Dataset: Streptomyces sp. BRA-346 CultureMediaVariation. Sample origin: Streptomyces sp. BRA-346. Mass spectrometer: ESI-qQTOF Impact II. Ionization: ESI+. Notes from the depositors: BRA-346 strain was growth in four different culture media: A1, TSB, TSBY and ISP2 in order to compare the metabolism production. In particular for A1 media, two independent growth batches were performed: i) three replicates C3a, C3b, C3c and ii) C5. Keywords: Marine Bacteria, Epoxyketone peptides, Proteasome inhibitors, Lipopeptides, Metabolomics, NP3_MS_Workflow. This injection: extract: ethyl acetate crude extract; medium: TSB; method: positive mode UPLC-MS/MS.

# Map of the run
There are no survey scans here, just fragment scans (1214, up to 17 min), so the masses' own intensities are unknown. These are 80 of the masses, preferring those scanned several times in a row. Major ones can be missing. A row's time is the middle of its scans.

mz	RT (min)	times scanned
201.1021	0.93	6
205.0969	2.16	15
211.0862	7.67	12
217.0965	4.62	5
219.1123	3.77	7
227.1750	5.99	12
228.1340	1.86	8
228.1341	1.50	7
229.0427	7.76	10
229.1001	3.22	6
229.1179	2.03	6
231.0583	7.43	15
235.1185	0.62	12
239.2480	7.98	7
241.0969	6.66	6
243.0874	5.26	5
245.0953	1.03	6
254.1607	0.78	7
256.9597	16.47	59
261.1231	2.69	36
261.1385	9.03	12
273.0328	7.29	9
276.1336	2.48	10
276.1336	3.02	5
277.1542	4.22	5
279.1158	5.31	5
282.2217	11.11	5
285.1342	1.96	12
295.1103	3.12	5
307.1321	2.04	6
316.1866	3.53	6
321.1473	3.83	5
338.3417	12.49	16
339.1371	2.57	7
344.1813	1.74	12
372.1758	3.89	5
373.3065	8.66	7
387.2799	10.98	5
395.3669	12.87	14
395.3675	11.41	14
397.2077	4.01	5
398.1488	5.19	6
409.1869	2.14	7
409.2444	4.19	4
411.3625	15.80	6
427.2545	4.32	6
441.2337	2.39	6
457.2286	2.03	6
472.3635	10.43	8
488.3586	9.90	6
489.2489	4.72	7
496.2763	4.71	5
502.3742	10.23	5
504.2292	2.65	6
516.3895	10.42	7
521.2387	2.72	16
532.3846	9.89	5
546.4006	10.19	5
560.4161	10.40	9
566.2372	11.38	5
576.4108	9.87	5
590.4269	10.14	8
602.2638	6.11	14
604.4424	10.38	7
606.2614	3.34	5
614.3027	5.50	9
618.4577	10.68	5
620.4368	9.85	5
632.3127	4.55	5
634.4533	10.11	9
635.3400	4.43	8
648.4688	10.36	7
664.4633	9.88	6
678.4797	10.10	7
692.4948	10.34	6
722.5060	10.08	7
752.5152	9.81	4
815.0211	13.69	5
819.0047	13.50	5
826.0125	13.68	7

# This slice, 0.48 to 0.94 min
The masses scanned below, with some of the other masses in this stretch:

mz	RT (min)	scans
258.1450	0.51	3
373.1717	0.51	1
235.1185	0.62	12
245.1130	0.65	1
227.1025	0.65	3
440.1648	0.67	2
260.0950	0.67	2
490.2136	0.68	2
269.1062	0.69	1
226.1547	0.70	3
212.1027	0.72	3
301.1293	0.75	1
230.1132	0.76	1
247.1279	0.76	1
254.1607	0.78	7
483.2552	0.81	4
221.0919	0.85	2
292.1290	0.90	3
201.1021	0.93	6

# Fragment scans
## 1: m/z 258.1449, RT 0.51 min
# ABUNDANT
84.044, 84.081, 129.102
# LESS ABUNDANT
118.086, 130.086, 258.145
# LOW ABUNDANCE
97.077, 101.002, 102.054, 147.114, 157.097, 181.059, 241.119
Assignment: Ion formula C11H20N3O4+; adduct and structure open. Class: Carboxylic acids and derivatives.
Annotated peaks:
  m/z 84.044 C4H6NO+
  m/z 84.081 C5H10N+
  m/z 97.077 C5H9N2+
  m/z 118.086 C5H12NO2+
  m/z 129.102 C6H13N2O+
  m/z 130.086 C6H12NO2+
  m/z 157.097 C7H13N2O2+
  m/z 241.119 C11H17N2O4+ (loss of NH3)
  m/z 258.145 C11H20N3O4+ (precursor)

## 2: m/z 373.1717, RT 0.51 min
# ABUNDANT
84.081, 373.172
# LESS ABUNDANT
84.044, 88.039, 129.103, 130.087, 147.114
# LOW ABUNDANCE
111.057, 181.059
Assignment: Tentatively PyroGlu-Asp-Lys, NCCCCC(NC(=O)C(CC(=O)O)NC(=O)C1CCC(=O)N1)C(=O)O or a related isomer (C15H24N4O7, [M+H]+).
Annotated peaks:
  m/z 84.044 C4H6NO+
  m/z 84.081 C5H10N+
  m/z 88.039 C3H6NO2+
  m/z 129.103 C6H13N2O+
  m/z 130.087 C6H12NO2+
  m/z 147.114 C6H15N2O2+
  m/z 373.172 C15H25N4O7+ (precursor)
Candidates, with the chance of each:
  PyroGlu-Asp-Lys, NCCCCC(NC(=O)C(CC(=O)O)NC(=O)C1CCC(=O)N1)C(=O)O as [M+H]+: 33%
  Glu-Asp-Lys, NCCCCC(NC(=O)C(CC(=O)O)NC(=O)C(N)CCC(=O)O)C(=O)O as [M+H-H2O]+: 3%
  something else: 64%

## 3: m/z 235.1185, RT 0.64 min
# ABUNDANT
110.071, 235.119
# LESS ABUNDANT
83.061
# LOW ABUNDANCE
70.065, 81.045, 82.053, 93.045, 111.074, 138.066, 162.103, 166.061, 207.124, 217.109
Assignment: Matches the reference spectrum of Cyclo(his-pro). Formula C11H14N4O2, ion [M+H]+, structure O=C1NC(Cc2cnc[nH]2)C(=O)N2CCCC12. Compound class: Organic acids and derivatives > Carboxylic acids and derivatives.
Annotated peaks:
  m/z 70.065 C4H8N+
  m/z 81.045 C4H5N2+
  m/z 83.061 C4H7N2+
  m/z 93.045 C5H5N2+
  m/z 110.071 C5H8N3+
  m/z 138.066 C6H8N3O+ (loss of C5H7NO)
  m/z 162.103 C9H12N3+ (loss of C2H3NO2)
  m/z 166.061 C7H8N3O2+ (loss of C4H7N)
  m/z 207.124 C10H15N4O+ (loss of CO)
  m/z 217.109 C11H13N4O+ (loss of H2O)
  m/z 235.119 C11H15N4O2+ (precursor)

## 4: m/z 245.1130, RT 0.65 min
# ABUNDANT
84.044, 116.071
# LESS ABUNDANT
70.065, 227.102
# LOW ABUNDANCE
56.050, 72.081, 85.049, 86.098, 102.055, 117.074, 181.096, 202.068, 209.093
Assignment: Ion formula C10H17N2O5+; adduct and structure open. Class: Carboxylic acids and derivatives.
Annotated peaks:
  m/z 70.065 C4H8N+
  m/z 84.044 C4H6NO+
  m/z 102.055 C4H8NO2+
  m/z 116.071 C5H10NO2+
  m/z 181.096 C9H13N2O2+ (loss of CH2O2 + H2O)
  m/z 227.102 C10H15N2O4+ (loss of H2O)

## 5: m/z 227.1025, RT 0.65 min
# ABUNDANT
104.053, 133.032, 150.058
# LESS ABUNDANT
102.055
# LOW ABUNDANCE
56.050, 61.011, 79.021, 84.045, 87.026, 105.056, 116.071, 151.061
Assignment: Ion formula C10H15N2O4+; adduct and structure open. Another ion of the same compound would help confirm this. Some main peaks are unassigned, so the spectrum may be mixed.

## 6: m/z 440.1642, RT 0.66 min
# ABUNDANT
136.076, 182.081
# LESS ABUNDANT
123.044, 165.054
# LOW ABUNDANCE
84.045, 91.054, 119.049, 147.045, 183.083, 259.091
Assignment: Tentatively Glu-Glu-Tyr, NC(CCC(=O)O)C(=O)NC(CCC(=O)O)C(=O)NC(Cc1ccc(O)cc1)C(=O)O or a related isomer (C19H25N3O9, [M+H]+).
Annotated peaks:
  m/z 119.049 C8H7O+
  m/z 123.044 C7H7O2+
  m/z 136.076 C8H10NO+
  m/z 147.045 C9H7O2+
  m/z 165.054 C9H9O3+
  m/z 182.081 C9H12NO3+
Candidates for C19H25N3O9 [M+H]+, with the chance of each:
  Glu-Glu-Tyr, NC(CCC(=O)O)C(=O)NC(CCC(=O)O)C(=O)NC(Cc1ccc(O)cc1)C(=O)O: 41%
  Glu-Tyr-Glu, NC(CCC(=O)O)C(=O)NC(Cc1ccc(O)cc1)C(=O)NC(CCC(=O)O)C(=O)O: 3%
  something else: 56%

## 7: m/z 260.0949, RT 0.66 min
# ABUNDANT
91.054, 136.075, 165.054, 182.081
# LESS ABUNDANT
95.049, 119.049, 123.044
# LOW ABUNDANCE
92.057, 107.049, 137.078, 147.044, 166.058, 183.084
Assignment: Ranked ion formulas (unconfirmed): C11H18NO4S+, score 0.53. Top candidate: [M+H]+ of C11H17NO4S. If C11H18NO4S+: fragments: 182.081 C9H12NO3+, 165.054 C9H9O3+, 147.044 C9H7O2+, 136.075 C8H10NO+, 123.044 C7H7O2+, 119.049 C8H7O+, 107.049 C7H7O+, 95.049 C6H7O+, 91.054 C7H7+.

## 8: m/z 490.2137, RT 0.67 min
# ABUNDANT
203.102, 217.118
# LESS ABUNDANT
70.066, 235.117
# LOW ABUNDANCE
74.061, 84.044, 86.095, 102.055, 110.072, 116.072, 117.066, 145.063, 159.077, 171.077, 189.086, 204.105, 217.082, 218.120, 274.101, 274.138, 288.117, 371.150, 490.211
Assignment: Ion C19H32N5O10+, likely [M+H]+ of C19H31N5O10; structure open. Class: Polypeptides.
Annotated peaks:
  m/z 70.066 C4H8N+
  m/z 84.044 C4H6NO+
  m/z 102.055 C4H8NO2+
  m/z 117.066 C4H9N2O2+
  m/z 171.077 C7H11N2O3+
  m/z 203.102 C8H15N2O4+
  m/z 217.082 C8H13N2O5+
  m/z 217.118 C9H17N2O4+
  m/z 490.211 C19H32N5O10+ (precursor)

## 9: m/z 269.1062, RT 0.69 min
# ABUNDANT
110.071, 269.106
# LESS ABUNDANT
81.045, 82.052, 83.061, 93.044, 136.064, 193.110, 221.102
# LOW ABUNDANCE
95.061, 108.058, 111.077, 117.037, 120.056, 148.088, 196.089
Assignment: Ion C11H17N4O2S+, likely [M+H]+ of C11H16N4O2S; structure open. Class: Carboxylic acids and derivatives.
Annotated peaks:
  m/z 81.045 C4H5N2+
  m/z 83.061 C4H7N2+
  m/z 93.044 C5H5N2+
  m/z 95.061 C5H7N2+
  m/z 110.071 C5H8N3+
  m/z 117.037 C5H9OS+
  m/z 120.056 C6H6N3+
  m/z 136.064 C7H8N2O+•
  m/z 221.102 C10H13N4O2+ (loss of CH4S)
  m/z 269.106 C11H17N4O2S+ (precursor)
Candidates for C11H16N4O2S [M+H]+, with the chance of each:
  CSCCC1NC(=O)C(Cc2cnc[nH]2)NC1=O (in silico): 17%
  something else: 83%

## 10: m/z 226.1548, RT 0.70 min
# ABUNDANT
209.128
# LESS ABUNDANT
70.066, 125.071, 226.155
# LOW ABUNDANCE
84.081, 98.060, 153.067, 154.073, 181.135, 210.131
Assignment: Ion C11H20N3O2+, likely [M+H]+ of C11H19N3O2; structure open. Class: Carboxylic acids and derivatives.
Annotated peaks:
  m/z 70.066 C4H8N+
  m/z 84.081 C5H10N+
  m/z 125.071 C6H9N2O+
  m/z 209.128 C11H17N2O2+ (loss of NH3)
  m/z 226.155 C11H20N3O2+ (precursor)

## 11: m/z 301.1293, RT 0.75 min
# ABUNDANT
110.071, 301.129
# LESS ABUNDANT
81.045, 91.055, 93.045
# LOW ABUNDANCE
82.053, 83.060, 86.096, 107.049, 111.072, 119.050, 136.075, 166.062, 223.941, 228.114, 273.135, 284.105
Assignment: Ion C15H17N4O3+, likely [M+H]+ of C15H16N4O3; structure open. Class: Carboxylic acids and derivatives.
Annotated peaks:
  m/z 81.045 C4H5N2+
  m/z 83.060 C4H7N2+
  m/z 86.096 C5H12N+
  m/z 91.055 C7H7+
  m/z 93.045 C5H5N2+
  m/z 107.049 C7H7O+
  m/z 110.071 C5H8N3+
  m/z 136.075 C8H10NO+
  m/z 228.114 C13H14N3O+ (loss of C2H3NO2)
  m/z 273.135 C14H17N4O2+ (loss of CO)
  m/z 301.129 C15H17N4O3+ (precursor)
Candidates, with the chance of each:
  O=C1NC(Cc2cnc[nH]2)C(=O)NC1Cc1ccc(O)cc1 as [M+H]+ (in silico): 19%
  YH dipeptide, NC(Cc1ccc(O)cc1)C(=O)NC(Cc1cnc[nH]1)C(=O)O as [M+H-H2O]+: 5%
  something else: 76%

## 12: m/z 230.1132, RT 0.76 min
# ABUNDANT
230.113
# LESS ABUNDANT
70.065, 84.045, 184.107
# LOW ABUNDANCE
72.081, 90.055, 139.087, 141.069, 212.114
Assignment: Ion formula C9H16N3O4+; adduct and structure open. Class: Carboxylic acids and derivatives.
Annotated peaks:
  m/z 70.065 C4H8N+
  m/z 72.081 C4H10N+
  m/z 84.045 C4H6NO+
  m/z 90.055 C3H8NO2+
  m/z 139.087 C7H11N2O+ (loss of C2H5NO3)
  m/z 230.113 C9H16N3O4+ (precursor)
Candidates for C9H15N3O4 [M+H]+, with the chance of each:
  Pro-Gly-Gly, O=C(O)CNC(=O)CNC(=O)C1CCCN1: 12%
  Gly-Pro-Gly, NCC(=O)N1CCCC1C(=O)NCC(=O)O: 5%
  prolylasparagine, NC(=O)CC(NC(=O)C1CCCN1)C(=O)O: 3%
  2-[(2-oxopiperidin-3-yl)carbamoylamino]propanoic acid, CC(NC(=O)NC1CCCNC1=O)C(=O)O: 3%
  something else: 77%

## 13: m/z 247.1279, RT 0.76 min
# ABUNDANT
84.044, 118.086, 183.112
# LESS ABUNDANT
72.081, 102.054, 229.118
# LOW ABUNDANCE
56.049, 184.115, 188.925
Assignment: Tentatively H-glu-val-oh, CC(C)C(NC(=O)C(N)CCC(=O)O)C(=O)O or a related isomer (C10H18N2O5, [M+H]+). Class: Carboxylic acids and derivatives.
Annotated peaks:
  m/z 56.049 C3H6N+
  m/z 72.081 C4H10N+
  m/z 84.044 C4H6NO+
  m/z 102.054 C4H8NO2+
  m/z 118.086 C5H12NO2+
  m/z 183.112 C9H15N2O2+ (loss of CH2O2 + H2O)
  m/z 229.118 C10H17N2O4+ (loss of H2O)

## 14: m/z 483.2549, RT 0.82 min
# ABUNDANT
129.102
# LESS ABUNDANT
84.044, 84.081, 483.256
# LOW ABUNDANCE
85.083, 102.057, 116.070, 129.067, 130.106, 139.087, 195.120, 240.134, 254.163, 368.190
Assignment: Ion C21H35N6O7+, likely [M+H]+ of C21H34N6O7; structure open.
Annotated peaks:
  m/z 84.044 C4H6NO+
  m/z 84.081 C5H10N+
  m/z 129.067 C5H9N2O2+
  m/z 129.102 C6H13N2O+
  m/z 483.256 C21H35N6O7+ (precursor)
Candidates for C21H34N6O7 [M+H]+, with the chance of each:
  NCCCCC(NC(=O)C(CCC(N)=O)NC(=O)C1CCC(=O)N1)C(=O)N1CCCC1C(=O)O (in silico): 20%
  something else: 80%

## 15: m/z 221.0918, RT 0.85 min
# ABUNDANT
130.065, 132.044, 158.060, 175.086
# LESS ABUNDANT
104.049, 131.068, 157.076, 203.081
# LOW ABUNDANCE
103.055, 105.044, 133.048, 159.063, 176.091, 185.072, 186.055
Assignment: Ion C11H13N2O3+, likely [M+H]+ of C11H12N2O3; structure open. Class: Indoles and derivatives.
Annotated peaks:
  m/z 103.055 C8H7+
  m/z 104.049 C7H6N+
  m/z 105.044 C6H5N2+
  m/z 130.065 C9H8N+ (loss of C2H5NO3)
  m/z 132.044 C8H6NO+ (loss of C3H7NO2)
  m/z 157.076 C10H9N2+ (loss of CH2O2 + H2O)
  m/z 158.060 C10H8NO+ (loss of CH5NO2)
  m/z 175.086 C10H11N2O+ (loss of CH2O2)
  m/z 203.081 C11H11N2O2+ (loss of H2O)
Candidates for C11H12N2O3 [M+H]+, with the chance of each:
  Oxindolylalanine, NC(CC1C(=O)Nc2ccccc21)C(=O)O: 39%
  2-amino-3-(3-hydroxyindol-3-yl)propanoic acid, NC(CC1(O)C=Nc2ccccc21)C(=O)O: 5%
  2-(3-amino-2-oxo-3,4-dihydro-1H-quinolin-4-yl)acetic acid, NC1C(=O)Nc2ccccc2C1CC(=O)O: 4%
  NC1CC2(O)C(O)c3ccccc3N2C1=O (in silico): 3%
  something else: 49%

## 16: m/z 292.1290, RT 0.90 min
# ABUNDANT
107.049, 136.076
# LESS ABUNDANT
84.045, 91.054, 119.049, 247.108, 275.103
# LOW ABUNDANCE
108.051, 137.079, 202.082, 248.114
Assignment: Ion C14H18N3O4+, likely [M+H]+ of C14H17N3O4; structure open. Class: Carboxylic acids and derivatives.
Annotated peaks:
  m/z 84.045 C4H6NO+
  m/z 91.054 C7H7+
  m/z 107.049 C7H7O+
  m/z 119.049 C8H7O+
  m/z 136.076 C8H10NO+
  m/z 202.082 C7H12N3O4+ (loss of C7H6)
  m/z 247.108 C13H15N2O3+ (loss of CH3NO)
  m/z 275.103 C14H15N2O4+ (loss of NH3)

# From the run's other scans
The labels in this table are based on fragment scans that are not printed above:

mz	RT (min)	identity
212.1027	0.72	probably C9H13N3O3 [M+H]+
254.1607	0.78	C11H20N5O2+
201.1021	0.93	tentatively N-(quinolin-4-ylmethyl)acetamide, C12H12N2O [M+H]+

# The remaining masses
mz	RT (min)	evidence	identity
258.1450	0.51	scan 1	C11H20N3O4+
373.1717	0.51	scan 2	tentatively PyroGlu-Asp-Lys or an isomer, C15H24N4O7 [M+H]+
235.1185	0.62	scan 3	putatively Cyclo(his-pro), C11H14N4O2 [M+H]+
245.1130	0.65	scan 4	C10H17N2O5+
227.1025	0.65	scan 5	probably C10H15N2O4+ (the spectrum may be mixed)
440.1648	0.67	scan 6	tentatively Glu-Glu-Tyr or an isomer, C19H25N3O9 [M+H]+
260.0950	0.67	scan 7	unknown
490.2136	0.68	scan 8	probably C19H31N5O10 [M+H]+
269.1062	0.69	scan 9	probably C11H16N4O2S [M+H]+
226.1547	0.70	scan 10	probably C11H19N3O2 [M+H]+
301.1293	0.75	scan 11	probably C15H16N4O3 [M+H]+
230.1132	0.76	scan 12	C9H16N3O4+
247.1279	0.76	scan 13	tentatively H-glu-val-oh or an isomer, C10H18N2O5 [M+H]+
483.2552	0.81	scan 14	probably C21H34N6O7 [M+H]+
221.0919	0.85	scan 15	probably C11H12N2O3 [M+H]+
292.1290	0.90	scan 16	probably C14H17N3O4 [M+H]+